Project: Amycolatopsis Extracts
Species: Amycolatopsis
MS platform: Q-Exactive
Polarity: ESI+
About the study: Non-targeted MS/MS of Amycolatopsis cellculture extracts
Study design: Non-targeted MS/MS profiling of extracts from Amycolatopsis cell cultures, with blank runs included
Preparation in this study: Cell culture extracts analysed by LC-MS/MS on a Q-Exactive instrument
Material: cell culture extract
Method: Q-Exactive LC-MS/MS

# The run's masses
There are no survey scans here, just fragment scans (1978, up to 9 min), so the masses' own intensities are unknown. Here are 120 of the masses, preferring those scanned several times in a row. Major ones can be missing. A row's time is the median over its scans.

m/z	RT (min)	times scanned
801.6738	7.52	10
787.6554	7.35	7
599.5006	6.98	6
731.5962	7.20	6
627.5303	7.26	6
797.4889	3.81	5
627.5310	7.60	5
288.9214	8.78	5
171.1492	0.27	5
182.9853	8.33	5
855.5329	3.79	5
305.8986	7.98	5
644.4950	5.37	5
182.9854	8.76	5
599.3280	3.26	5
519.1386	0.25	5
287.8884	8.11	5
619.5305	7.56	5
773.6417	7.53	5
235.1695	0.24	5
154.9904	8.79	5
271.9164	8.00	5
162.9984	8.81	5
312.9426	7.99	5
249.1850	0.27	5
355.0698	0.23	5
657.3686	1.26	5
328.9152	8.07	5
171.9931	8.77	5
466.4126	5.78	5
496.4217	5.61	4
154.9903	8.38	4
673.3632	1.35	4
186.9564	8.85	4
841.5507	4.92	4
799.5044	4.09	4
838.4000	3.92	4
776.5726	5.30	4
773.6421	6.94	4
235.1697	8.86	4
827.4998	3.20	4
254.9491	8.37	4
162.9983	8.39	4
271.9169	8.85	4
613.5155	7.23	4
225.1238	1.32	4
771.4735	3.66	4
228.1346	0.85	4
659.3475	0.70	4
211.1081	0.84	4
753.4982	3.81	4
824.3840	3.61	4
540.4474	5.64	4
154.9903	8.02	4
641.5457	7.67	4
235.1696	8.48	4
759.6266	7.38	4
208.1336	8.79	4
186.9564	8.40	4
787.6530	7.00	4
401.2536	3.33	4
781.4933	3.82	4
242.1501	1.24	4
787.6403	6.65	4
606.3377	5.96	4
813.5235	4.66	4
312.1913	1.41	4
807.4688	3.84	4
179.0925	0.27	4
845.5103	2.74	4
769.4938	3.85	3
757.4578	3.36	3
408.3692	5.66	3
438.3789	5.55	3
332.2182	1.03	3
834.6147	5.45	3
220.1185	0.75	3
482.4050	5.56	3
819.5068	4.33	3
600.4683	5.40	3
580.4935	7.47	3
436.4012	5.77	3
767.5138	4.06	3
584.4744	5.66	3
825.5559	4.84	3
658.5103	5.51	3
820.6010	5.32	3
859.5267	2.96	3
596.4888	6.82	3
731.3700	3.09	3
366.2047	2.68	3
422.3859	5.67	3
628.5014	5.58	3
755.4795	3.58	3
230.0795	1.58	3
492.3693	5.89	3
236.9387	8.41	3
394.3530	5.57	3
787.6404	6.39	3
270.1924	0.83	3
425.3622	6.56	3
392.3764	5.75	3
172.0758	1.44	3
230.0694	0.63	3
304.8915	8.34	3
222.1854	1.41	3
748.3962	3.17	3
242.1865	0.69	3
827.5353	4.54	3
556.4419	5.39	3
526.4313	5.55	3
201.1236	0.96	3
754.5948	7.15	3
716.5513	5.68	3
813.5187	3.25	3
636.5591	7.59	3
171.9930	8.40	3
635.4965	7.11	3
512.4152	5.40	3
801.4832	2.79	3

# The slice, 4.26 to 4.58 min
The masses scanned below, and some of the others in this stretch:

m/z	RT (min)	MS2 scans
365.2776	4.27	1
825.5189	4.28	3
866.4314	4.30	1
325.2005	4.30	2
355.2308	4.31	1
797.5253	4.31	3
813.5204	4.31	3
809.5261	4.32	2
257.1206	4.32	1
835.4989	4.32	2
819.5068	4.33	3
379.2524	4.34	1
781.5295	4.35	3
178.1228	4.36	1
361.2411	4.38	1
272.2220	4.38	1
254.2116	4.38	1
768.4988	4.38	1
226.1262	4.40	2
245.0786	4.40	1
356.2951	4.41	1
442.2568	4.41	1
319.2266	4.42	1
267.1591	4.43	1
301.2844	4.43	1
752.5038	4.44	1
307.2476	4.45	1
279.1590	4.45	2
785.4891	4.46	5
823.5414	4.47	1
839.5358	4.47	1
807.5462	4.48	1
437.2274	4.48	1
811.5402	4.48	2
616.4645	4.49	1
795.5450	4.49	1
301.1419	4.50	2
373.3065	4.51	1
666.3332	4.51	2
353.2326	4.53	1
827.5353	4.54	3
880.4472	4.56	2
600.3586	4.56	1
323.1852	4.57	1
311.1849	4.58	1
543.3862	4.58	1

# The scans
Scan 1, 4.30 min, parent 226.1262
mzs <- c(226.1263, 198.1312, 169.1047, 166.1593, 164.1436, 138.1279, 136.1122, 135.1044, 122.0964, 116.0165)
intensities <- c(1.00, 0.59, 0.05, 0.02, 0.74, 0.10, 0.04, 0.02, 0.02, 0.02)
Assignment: C12H20NOS+; most likely C12H19NOS as [M+H]+. No structure assigned.
Peak formulas, by exact mass:
  136.1122 C9H14N+
  138.1279 C9H16N+
  164.1436 C11H18N+
  169.1047 C10H17S+
  198.1312 C11H20NS+
  226.1263 C12H20NOS+ precursor

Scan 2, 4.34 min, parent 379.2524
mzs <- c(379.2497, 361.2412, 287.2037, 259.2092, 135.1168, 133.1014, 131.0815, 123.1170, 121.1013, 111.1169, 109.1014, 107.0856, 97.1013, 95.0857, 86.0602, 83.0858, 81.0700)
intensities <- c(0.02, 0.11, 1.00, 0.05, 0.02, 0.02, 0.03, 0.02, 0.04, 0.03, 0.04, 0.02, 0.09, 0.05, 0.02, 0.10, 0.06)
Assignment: Candidate ion formulas, none certain: C20H35N4OS+ 0.64; C19H39O5S+ 0.09. Top candidate: [M+H]+ of C20H34N4OS. If C20H35N4OS+: fragments: 361.2412 C20H33N4S+, 259.2092 C15H31OS+, 109.1014 C8H13+, 97.1013 C7H13+, 95.0857 C7H11+, 83.0858 C6H11+, 81.0700 C6H9+. Precursor loses H2O to 361.2412.

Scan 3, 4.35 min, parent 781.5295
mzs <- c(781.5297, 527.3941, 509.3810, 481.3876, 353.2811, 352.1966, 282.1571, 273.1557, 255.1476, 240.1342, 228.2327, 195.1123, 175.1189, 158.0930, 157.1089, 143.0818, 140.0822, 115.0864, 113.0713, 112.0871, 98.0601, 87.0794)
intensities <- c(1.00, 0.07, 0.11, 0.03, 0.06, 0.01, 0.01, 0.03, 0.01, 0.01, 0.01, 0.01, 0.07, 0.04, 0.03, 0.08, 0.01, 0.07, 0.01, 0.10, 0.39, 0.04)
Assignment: Small ions: 143.0818 C6H11N2O2+, 115.0864 C5H11N2O+.

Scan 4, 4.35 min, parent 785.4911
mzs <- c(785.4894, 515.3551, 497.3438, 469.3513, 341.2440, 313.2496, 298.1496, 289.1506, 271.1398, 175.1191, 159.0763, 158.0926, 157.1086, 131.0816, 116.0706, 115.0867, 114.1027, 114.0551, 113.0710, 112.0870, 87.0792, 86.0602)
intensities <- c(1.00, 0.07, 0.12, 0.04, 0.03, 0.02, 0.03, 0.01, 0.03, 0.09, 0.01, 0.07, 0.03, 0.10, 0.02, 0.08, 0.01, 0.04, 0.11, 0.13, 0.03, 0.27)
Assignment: Ion formula probably C35H65N10O10+.
Peak formulas, by exact mass:
  86.0602 C4H8NO+
  112.0870 C5H10N3+
  113.0710 C5H9N2O+
  114.0551 C5H8NO2+
  115.0867 C5H11N2O+
  116.0706 C5H10NO2+
  131.0816 C5H11N2O2+
  157.1086 C6H13N4O+
  158.0926 C6H12N3O2+
  159.0763 C6H11N2O3+
  175.1191 C6H15N4O2+
  313.2496 C17H33N2O3+
  785.4894 C35H65N10O10+ precursor

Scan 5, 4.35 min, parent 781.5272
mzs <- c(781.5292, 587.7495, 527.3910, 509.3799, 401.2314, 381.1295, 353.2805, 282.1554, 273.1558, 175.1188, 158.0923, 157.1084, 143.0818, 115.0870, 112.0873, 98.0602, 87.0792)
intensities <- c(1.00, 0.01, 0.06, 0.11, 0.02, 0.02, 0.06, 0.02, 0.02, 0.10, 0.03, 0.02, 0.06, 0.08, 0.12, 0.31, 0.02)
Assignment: Small ions: 158.0923 C6H12N3O2+, 157.1084 C6H13N4O+, 143.0818 C6H11N2O2+, 115.0870 C5H11N2O+, 98.0602 C5H8NO+.

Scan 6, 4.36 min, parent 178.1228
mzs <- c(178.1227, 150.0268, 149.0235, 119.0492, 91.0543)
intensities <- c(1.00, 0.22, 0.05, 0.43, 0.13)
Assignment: Ion formula C11H16NO+; adduct and structure open.
Peak formulas, by exact mass:
  91.0543 C7H7+
  119.0492 C8H7O+
  178.1227 C11H16NO+ precursor

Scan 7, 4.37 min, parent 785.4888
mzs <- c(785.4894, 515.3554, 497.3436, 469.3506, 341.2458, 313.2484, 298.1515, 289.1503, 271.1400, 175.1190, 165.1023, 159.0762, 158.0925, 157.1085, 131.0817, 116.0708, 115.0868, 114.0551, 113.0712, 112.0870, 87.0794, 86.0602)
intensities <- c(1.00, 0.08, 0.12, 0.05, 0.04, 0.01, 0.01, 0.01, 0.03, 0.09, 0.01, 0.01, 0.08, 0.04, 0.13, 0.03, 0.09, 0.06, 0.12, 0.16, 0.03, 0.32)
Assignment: Ion formula probably C35H65N10O10+.
Peak formulas, by exact mass:
  86.0602 C4H8NO+
  112.0870 C5H10N3+
  113.0712 C5H9N2O+
  114.0551 C5H8NO2+
  115.0868 C5H11N2O+
  116.0708 C5H10NO2+
  131.0817 C5H11N2O2+
  157.1085 C6H13N4O+
  158.0925 C6H12N3O2+
  159.0762 C6H11N2O3+
  165.1023 C9H13N2O+
  175.1190 C6H15N4O2+
  341.2458 C19H29N6+
  785.4894 C35H65N10O10+ precursor

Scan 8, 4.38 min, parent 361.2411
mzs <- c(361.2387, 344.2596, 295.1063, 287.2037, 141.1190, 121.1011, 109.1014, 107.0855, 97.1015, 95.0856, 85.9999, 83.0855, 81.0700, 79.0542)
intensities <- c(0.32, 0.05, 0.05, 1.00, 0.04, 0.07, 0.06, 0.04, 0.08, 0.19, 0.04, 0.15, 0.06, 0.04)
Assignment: Candidate ion formulas, none certain: C19H37O4S+ 0.47. Small ions: 121.1011 C9H13+, 109.1014 C8H13+, 97.1015 C7H13+, 95.0856 C7H11+, 83.0855 C6H11+, 81.0700 C6H9+.

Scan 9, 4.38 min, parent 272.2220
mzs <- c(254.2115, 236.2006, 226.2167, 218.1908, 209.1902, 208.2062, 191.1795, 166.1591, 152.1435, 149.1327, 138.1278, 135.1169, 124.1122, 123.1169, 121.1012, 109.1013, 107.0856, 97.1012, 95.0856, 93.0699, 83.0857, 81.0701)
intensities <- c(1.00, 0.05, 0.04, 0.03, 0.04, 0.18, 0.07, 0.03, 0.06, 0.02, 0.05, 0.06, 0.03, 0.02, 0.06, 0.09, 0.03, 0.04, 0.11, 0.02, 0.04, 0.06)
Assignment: C15H30NO3+; most likely C15H29NO3 as [M+H]+. No structure assigned.
Peak formulas, by exact mass:
  81.0701 C6H9+
  95.0856 C7H11+
  109.1013 C8H13+
  121.1012 C9H13+
  135.1169 C10H15+
  138.1278 C9H16N+
  152.1435 C10H18N+
  191.1795 C14H23+
  208.2062 C14H26N+
  226.2167 C14H28NO+
  236.2006 C15H26NO+
  254.2115 C15H28NO2+
Ranked candidates for C15H29NO3 [M+H]+:
  15-amino-15-oxopentadecanoic acid, NC(=O)CCCCCCCCCCCCCC(=O)O (in silico) (16%)
  something else (84%)

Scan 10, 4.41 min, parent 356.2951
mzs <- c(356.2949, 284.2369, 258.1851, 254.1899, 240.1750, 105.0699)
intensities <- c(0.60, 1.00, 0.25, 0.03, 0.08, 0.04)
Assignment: Ion formula C24H38NO+; adduct and structure open.
Peak formulas, by exact mass:
  240.1750 C17H22N+
  258.1851 C17H24NO+
  284.2369 C20H30N+
  356.2949 C24H38NO+ precursor

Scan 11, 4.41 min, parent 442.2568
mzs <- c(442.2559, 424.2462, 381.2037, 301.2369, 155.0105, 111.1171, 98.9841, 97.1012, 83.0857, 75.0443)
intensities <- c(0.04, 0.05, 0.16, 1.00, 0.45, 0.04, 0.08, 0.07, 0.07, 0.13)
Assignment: Ion formula C19H41NO8P+; adduct and structure open. Likely class: Glycerophospholipids.
Peak formulas, by exact mass:
  75.0443 C3H7O2+
  83.0857 C6H11+
  97.1012 C7H13+
  98.9841 H4O4P+
  111.1171 C8H15+
  155.0105 C3H8O5P+
  301.2369 C17H33O4+
  381.2037 C17H34O7P+
  424.2462 C19H39NO7P+
  442.2559 C19H41NO8P+ precursor

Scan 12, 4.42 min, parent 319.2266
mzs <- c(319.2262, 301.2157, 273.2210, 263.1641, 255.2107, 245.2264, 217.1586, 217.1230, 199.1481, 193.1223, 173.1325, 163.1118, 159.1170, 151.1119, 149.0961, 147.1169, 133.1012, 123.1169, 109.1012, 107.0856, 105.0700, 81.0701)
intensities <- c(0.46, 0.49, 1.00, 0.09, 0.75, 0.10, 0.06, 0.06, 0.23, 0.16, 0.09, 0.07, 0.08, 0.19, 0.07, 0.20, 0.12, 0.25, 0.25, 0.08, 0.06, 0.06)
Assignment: Ion formula C20H31O3+; adduct and structure open. Likely class: Prenol lipids.
Peak formulas, by exact mass:
  81.0701 C6H9+
  105.0700 C8H9+
  107.0856 C8H11+
  109.1012 C8H13+
  123.1169 C9H15+
  133.1012 C10H13+
  147.1169 C11H15+
  149.0961 C10H13O+
  151.1119 C10H15O+
  159.1170 C12H15+
  163.1118 C11H15O+
  173.1325 C13H17+
  193.1223 C12H17O2+
  199.1481 C15H19+
  217.1230 C14H17O2+
  217.1586 C15H21O+
  245.2264 C18H29+
  255.2107 C19H27+
  263.1641 C16H23O3+
  273.2210 C19H29O+
  301.2157 C20H29O2+
  319.2262 C20H31O3+ precursor

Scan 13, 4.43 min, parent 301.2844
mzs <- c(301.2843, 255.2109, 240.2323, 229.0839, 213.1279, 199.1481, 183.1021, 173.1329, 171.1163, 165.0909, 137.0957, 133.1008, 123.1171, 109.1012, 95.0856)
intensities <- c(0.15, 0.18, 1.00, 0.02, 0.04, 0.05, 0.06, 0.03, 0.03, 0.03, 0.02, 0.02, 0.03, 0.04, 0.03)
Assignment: C17H37N2O2+; most likely C17H36N2O2 as [M+H]+. No structure assigned.
Peak formulas, by exact mass:
  109.1012 C8H13+
  240.2323 C15H30NO+
  301.2843 C17H37N2O2+ precursor
Ranked candidates for C17H36N2O2 [M+H]+:
  lauramidopropyl dimethylamine oxide, CCCCCCCCCCCC(=O)NCCC[N+](C)(C)[O-] (38%)
  something else (62%)

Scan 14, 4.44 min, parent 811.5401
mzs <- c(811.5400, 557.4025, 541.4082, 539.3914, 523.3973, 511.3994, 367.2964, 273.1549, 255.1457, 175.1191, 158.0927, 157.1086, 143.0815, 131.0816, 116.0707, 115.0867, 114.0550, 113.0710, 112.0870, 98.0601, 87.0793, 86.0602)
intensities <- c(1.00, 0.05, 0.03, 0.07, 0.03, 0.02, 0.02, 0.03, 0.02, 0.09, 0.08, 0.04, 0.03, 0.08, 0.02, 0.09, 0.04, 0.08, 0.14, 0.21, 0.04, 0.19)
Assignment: Small ions: 143.0815 C6H11N2O2+, 131.0816 C5H11N2O2+, 116.0707 C5H10NO2+, 115.0867 C5H11N2O+, 114.0550 C5H8NO2+, 113.0710 C5H9N2O+, 86.0602 C4H8NO+.

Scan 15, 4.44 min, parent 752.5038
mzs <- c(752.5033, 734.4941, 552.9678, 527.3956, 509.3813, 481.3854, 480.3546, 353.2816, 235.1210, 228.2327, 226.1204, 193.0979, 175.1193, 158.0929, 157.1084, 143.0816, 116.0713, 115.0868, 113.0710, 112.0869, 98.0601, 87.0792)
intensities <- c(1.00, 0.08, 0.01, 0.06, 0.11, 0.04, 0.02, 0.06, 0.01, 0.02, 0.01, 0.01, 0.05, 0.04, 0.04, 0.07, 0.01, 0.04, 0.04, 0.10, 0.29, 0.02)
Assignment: Ion C42H64F2N7O3+; neutral C42H63F2N7O3, RDBE 14; structure open.
Peak formulas, by exact mass:
  98.0601 C5H8NO+
  112.0869 C5H10N3+
  113.0710 C5H9N2O+
  115.0868 C5H11N2O+
  116.0713 C5H10NO2+
  143.0816 C6H11N2O2+
  157.1084 C6H13N4O+
  158.0929 C6H12N3O2+
  175.1193 C6H15N4O2+
  226.1204 C8H13FN7+
  228.2327 C14H30NO+
  235.1210 C8H16FN4O3+
  527.3956 C31H51N4O3+
  734.4941 C42H62F2N7O2+
  752.5033 C42H64F2N7O3+ precursor

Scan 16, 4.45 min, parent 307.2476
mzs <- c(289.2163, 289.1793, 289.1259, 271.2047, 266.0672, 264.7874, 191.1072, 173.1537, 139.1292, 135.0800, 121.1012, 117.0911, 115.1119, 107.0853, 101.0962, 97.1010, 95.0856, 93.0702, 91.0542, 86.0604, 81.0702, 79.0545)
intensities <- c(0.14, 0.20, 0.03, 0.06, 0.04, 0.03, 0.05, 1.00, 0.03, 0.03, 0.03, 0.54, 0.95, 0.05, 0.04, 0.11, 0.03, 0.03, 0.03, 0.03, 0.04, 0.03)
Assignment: C16H35O5+; most likely C16H34O5 as [M+H]+. No structure assigned. Likely class: Organooxygen compounds.
Peak formulas, by exact mass:
  81.0702 C6H9+
  97.1010 C7H13+
  107.0853 C8H11+
  115.1119 C7H15O+
  117.0911 C6H13O2+
  173.1537 C10H21O2+

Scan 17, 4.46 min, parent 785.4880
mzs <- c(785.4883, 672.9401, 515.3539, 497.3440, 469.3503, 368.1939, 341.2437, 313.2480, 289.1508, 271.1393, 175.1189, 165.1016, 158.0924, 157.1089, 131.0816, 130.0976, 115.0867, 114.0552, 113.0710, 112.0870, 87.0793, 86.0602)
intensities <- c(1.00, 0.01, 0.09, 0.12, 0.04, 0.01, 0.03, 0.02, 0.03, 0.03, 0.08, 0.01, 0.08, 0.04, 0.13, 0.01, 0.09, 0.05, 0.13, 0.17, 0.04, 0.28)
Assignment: Ion formula probably C35H65N10O10+.
Peak formulas, by exact mass:
  86.0602 C4H8NO+
  112.0870 C5H10N3+
  113.0710 C5H9N2O+
  114.0552 C5H8NO2+
  115.0867 C5H11N2O+
  131.0816 C5H11N2O2+
  157.1089 C6H13N4O+
  158.0924 C6H12N3O2+
  165.1016 C9H13N2O+
  175.1189 C6H15N4O2+
  313.2480 C17H33N2O3+
  785.4883 C35H65N10O10+ precursor

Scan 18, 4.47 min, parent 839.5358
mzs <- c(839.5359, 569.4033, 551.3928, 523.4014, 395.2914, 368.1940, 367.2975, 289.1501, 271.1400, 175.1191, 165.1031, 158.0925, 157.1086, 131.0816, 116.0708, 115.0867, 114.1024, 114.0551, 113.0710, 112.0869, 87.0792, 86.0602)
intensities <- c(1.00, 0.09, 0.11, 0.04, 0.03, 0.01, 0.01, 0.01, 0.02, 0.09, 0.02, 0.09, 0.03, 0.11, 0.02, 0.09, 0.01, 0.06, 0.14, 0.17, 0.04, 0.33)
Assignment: Small ions: 158.0925 C6H12N3O2+, 131.0816 C5H11N2O2+, 116.0708 C5H10NO2+, 115.0867 C5H11N2O+, 114.0551 C5H8NO2+, 113.0710 C5H9N2O+, 112.0869 C5H10N3+, 86.0602 C4H8NO+.

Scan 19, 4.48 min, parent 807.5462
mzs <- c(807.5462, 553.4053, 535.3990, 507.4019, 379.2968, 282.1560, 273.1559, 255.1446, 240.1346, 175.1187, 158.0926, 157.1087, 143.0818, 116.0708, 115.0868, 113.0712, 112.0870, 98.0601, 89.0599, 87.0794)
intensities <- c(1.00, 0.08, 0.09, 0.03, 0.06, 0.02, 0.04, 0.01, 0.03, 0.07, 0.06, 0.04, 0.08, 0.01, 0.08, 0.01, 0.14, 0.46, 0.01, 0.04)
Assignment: Small ions: 143.0818 C6H11N2O2+, 115.0868 C5H11N2O+, 112.0870 C5H10N3+.

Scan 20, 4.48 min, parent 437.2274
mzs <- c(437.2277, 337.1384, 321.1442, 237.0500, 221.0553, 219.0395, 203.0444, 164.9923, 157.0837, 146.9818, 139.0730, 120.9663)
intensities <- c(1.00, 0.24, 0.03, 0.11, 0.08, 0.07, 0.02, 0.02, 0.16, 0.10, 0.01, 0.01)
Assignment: C18H39NaO8P+; most likely C18H39O8P as [M+Na]+. No structure assigned. Likely class: Organic phosphoric acids and derivatives.
Peak formulas, by exact mass:
  139.0730 C6H12NaO2+
  146.9818 C2H5NaO4P+
  157.0837 C6H14NaO3+
  164.9923 C2H7NaO5P+
  203.0444 C6H13NaO4P+
  219.0395 C6H13NaO5P+
  221.0553 C6H15NaO5P+
  237.0500 C6H15NaO6P+
  321.1442 C12H27NaO6P+
  337.1384 C12H27NaO7P+
  437.2277 C18H39NaO8P+ precursor
Ranked candidates for C18H39O8P [M+Na]+:
  bis(2-butoxyethyl) 2-(4-hydroxybutoxy)ethyl phosphate, CCCCOCCOP(=O)(OCCOCCCC)OCCOCCCCO (36%)
  bis(2-butoxyethyl) 2-(3-hydroxybutoxy)ethyl phosphate, CCCCOCCOP(=O)(OCCOCCCC)OCCOCCC(C)O (25%)
  bis(2-butoxyethyl) 2-(2-hydroxybutoxy)ethyl phosphate, CCCCOCCOP(=O)(OCCOCCCC)OCCOCC(O)CC (in silico) (4%)
  something else (35%)

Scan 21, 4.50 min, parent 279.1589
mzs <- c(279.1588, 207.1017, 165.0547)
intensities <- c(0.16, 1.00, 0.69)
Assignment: C16H23O4+; most likely C16H22O4 as [M+H]+. No structure assigned.
Peak formulas, by exact mass:
  165.0547 C9H9O3+
  207.1017 C12H15O3+
  279.1588 C16H23O4+ precursor

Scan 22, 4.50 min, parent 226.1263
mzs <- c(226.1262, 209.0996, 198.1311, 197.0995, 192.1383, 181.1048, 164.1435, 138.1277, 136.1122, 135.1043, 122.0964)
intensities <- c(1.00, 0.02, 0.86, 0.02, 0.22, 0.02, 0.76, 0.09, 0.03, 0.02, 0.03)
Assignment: C12H20NOS+; most likely C12H19NOS as [M+H]+. No structure assigned.
Peak formulas, by exact mass:
  138.1277 C9H16N+
  164.1435 C11H18N+
  192.1383 C12H18NO+
  198.1311 C11H20NS+
  226.1262 C12H20NOS+ precursor

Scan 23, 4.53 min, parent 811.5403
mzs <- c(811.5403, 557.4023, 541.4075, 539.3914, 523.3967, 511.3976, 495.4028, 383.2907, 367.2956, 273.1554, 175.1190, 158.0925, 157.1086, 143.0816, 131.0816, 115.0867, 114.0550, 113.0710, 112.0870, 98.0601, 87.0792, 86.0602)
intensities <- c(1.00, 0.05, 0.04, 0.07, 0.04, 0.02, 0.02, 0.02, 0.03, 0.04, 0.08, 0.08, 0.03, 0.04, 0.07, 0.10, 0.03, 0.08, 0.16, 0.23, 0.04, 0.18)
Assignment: Small ions: 143.0816 C6H11N2O2+, 131.0816 C5H11N2O2+, 115.0867 C5H11N2O+, 114.0550 C5H8NO2+, 113.0710 C5H9N2O+, 112.0870 C5H10N3+, 86.0602 C4H8NO+.

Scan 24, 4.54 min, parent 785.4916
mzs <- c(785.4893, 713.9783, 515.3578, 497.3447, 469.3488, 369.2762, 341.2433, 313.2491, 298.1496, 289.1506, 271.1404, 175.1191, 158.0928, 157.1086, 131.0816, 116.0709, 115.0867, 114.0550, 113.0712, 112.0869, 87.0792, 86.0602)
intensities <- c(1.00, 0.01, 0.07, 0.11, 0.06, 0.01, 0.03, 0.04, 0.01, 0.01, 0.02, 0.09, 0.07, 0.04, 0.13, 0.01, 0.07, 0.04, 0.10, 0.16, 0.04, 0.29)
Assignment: Ion formula probably C35H65N10O10+.
Peak formulas, by exact mass:
  86.0602 C4H8NO+
  112.0869 C5H10N3+
  113.0712 C5H9N2O+
  114.0550 C5H8NO2+
  115.0867 C5H11N2O+
  131.0816 C5H11N2O2+
  157.1086 C6H13N4O+
  158.0928 C6H12N3O2+
  175.1191 C6H15N4O2+
  313.2491 C17H33N2O3+
  785.4893 C35H65N10O10+ precursor

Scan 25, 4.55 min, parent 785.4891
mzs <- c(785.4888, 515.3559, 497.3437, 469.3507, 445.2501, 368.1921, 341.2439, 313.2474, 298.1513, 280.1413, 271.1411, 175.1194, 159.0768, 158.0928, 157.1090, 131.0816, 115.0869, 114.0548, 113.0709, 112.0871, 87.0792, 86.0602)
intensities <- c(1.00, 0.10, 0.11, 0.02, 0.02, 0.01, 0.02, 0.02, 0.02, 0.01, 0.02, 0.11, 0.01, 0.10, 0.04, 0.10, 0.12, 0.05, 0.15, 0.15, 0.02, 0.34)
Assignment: Ion formula probably C35H65N10O10+.
Peak formulas, by exact mass:
  86.0602 C4H8NO+
  112.0871 C5H10N3+
  113.0709 C5H9N2O+
  114.0548 C5H8NO2+
  115.0869 C5H11N2O+
  131.0816 C5H11N2O2+
  157.1090 C6H13N4O+
  158.0928 C6H12N3O2+
  175.1194 C6H15N4O2+
  785.4888 C35H65N10O10+ precursor

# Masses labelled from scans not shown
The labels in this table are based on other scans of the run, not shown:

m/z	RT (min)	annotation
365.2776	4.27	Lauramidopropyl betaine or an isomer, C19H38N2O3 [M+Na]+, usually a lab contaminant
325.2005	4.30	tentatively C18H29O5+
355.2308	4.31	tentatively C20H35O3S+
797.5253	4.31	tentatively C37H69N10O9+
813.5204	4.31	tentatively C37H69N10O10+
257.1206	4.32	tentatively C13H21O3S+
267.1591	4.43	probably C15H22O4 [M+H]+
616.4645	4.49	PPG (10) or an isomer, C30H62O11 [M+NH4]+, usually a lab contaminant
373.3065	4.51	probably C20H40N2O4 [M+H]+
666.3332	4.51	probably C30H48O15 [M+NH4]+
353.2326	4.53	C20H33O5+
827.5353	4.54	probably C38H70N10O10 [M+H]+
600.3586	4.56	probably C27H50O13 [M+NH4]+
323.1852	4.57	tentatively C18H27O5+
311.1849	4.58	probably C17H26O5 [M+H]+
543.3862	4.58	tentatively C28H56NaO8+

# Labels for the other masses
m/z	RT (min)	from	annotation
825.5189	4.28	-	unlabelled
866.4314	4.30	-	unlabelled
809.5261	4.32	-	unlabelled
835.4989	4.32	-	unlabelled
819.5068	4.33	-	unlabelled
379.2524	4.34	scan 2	unlabelled
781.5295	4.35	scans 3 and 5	unlabelled
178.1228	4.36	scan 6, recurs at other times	C11H16NO+ (perhaps background, or a peak's tail)
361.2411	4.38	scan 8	unlabelled
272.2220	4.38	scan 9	probably C15H29NO3 [M+H]+
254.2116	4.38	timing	probably [M+H-H2O]+ of the molecule that gives 272.2220 (C15H29NO3)
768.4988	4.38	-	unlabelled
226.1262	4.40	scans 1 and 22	probably C12H19NOS [M+H]+
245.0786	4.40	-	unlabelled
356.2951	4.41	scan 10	C24H38NO+
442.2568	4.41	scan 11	C19H41NO8P+
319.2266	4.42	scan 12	C20H31O3+
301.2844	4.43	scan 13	probably C17H36N2O2 [M+H]+
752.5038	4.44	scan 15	C42H64F2N7O3+
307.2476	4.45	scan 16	probably C16H34O5 [M+H]+
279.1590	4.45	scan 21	probably C16H22O4 [M+H]+
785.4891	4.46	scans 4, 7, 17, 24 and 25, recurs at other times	tentatively C35H65N10O10+ (perhaps background, or a peak's tail)
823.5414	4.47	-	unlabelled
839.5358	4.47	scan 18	unlabelled
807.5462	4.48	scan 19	unlabelled
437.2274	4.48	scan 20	probably C18H39O8P [M+Na]+
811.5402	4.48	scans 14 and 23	unlabelled
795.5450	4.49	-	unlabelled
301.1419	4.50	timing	probably [M+Na]+ of the molecule that gives 279.1590 (C16H22O4)
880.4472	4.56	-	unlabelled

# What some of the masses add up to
- At 4.38 min, 2 masses probably come from one molecule, C15H29NO3: 272.2220 [M+H]+ and 254.2116 [M+H-H2O]+.
- At 4.45 min, 2 masses probably come from one molecule, C16H22O4: 279.1590 [M+H]+ and 301.1419 [M+Na]+.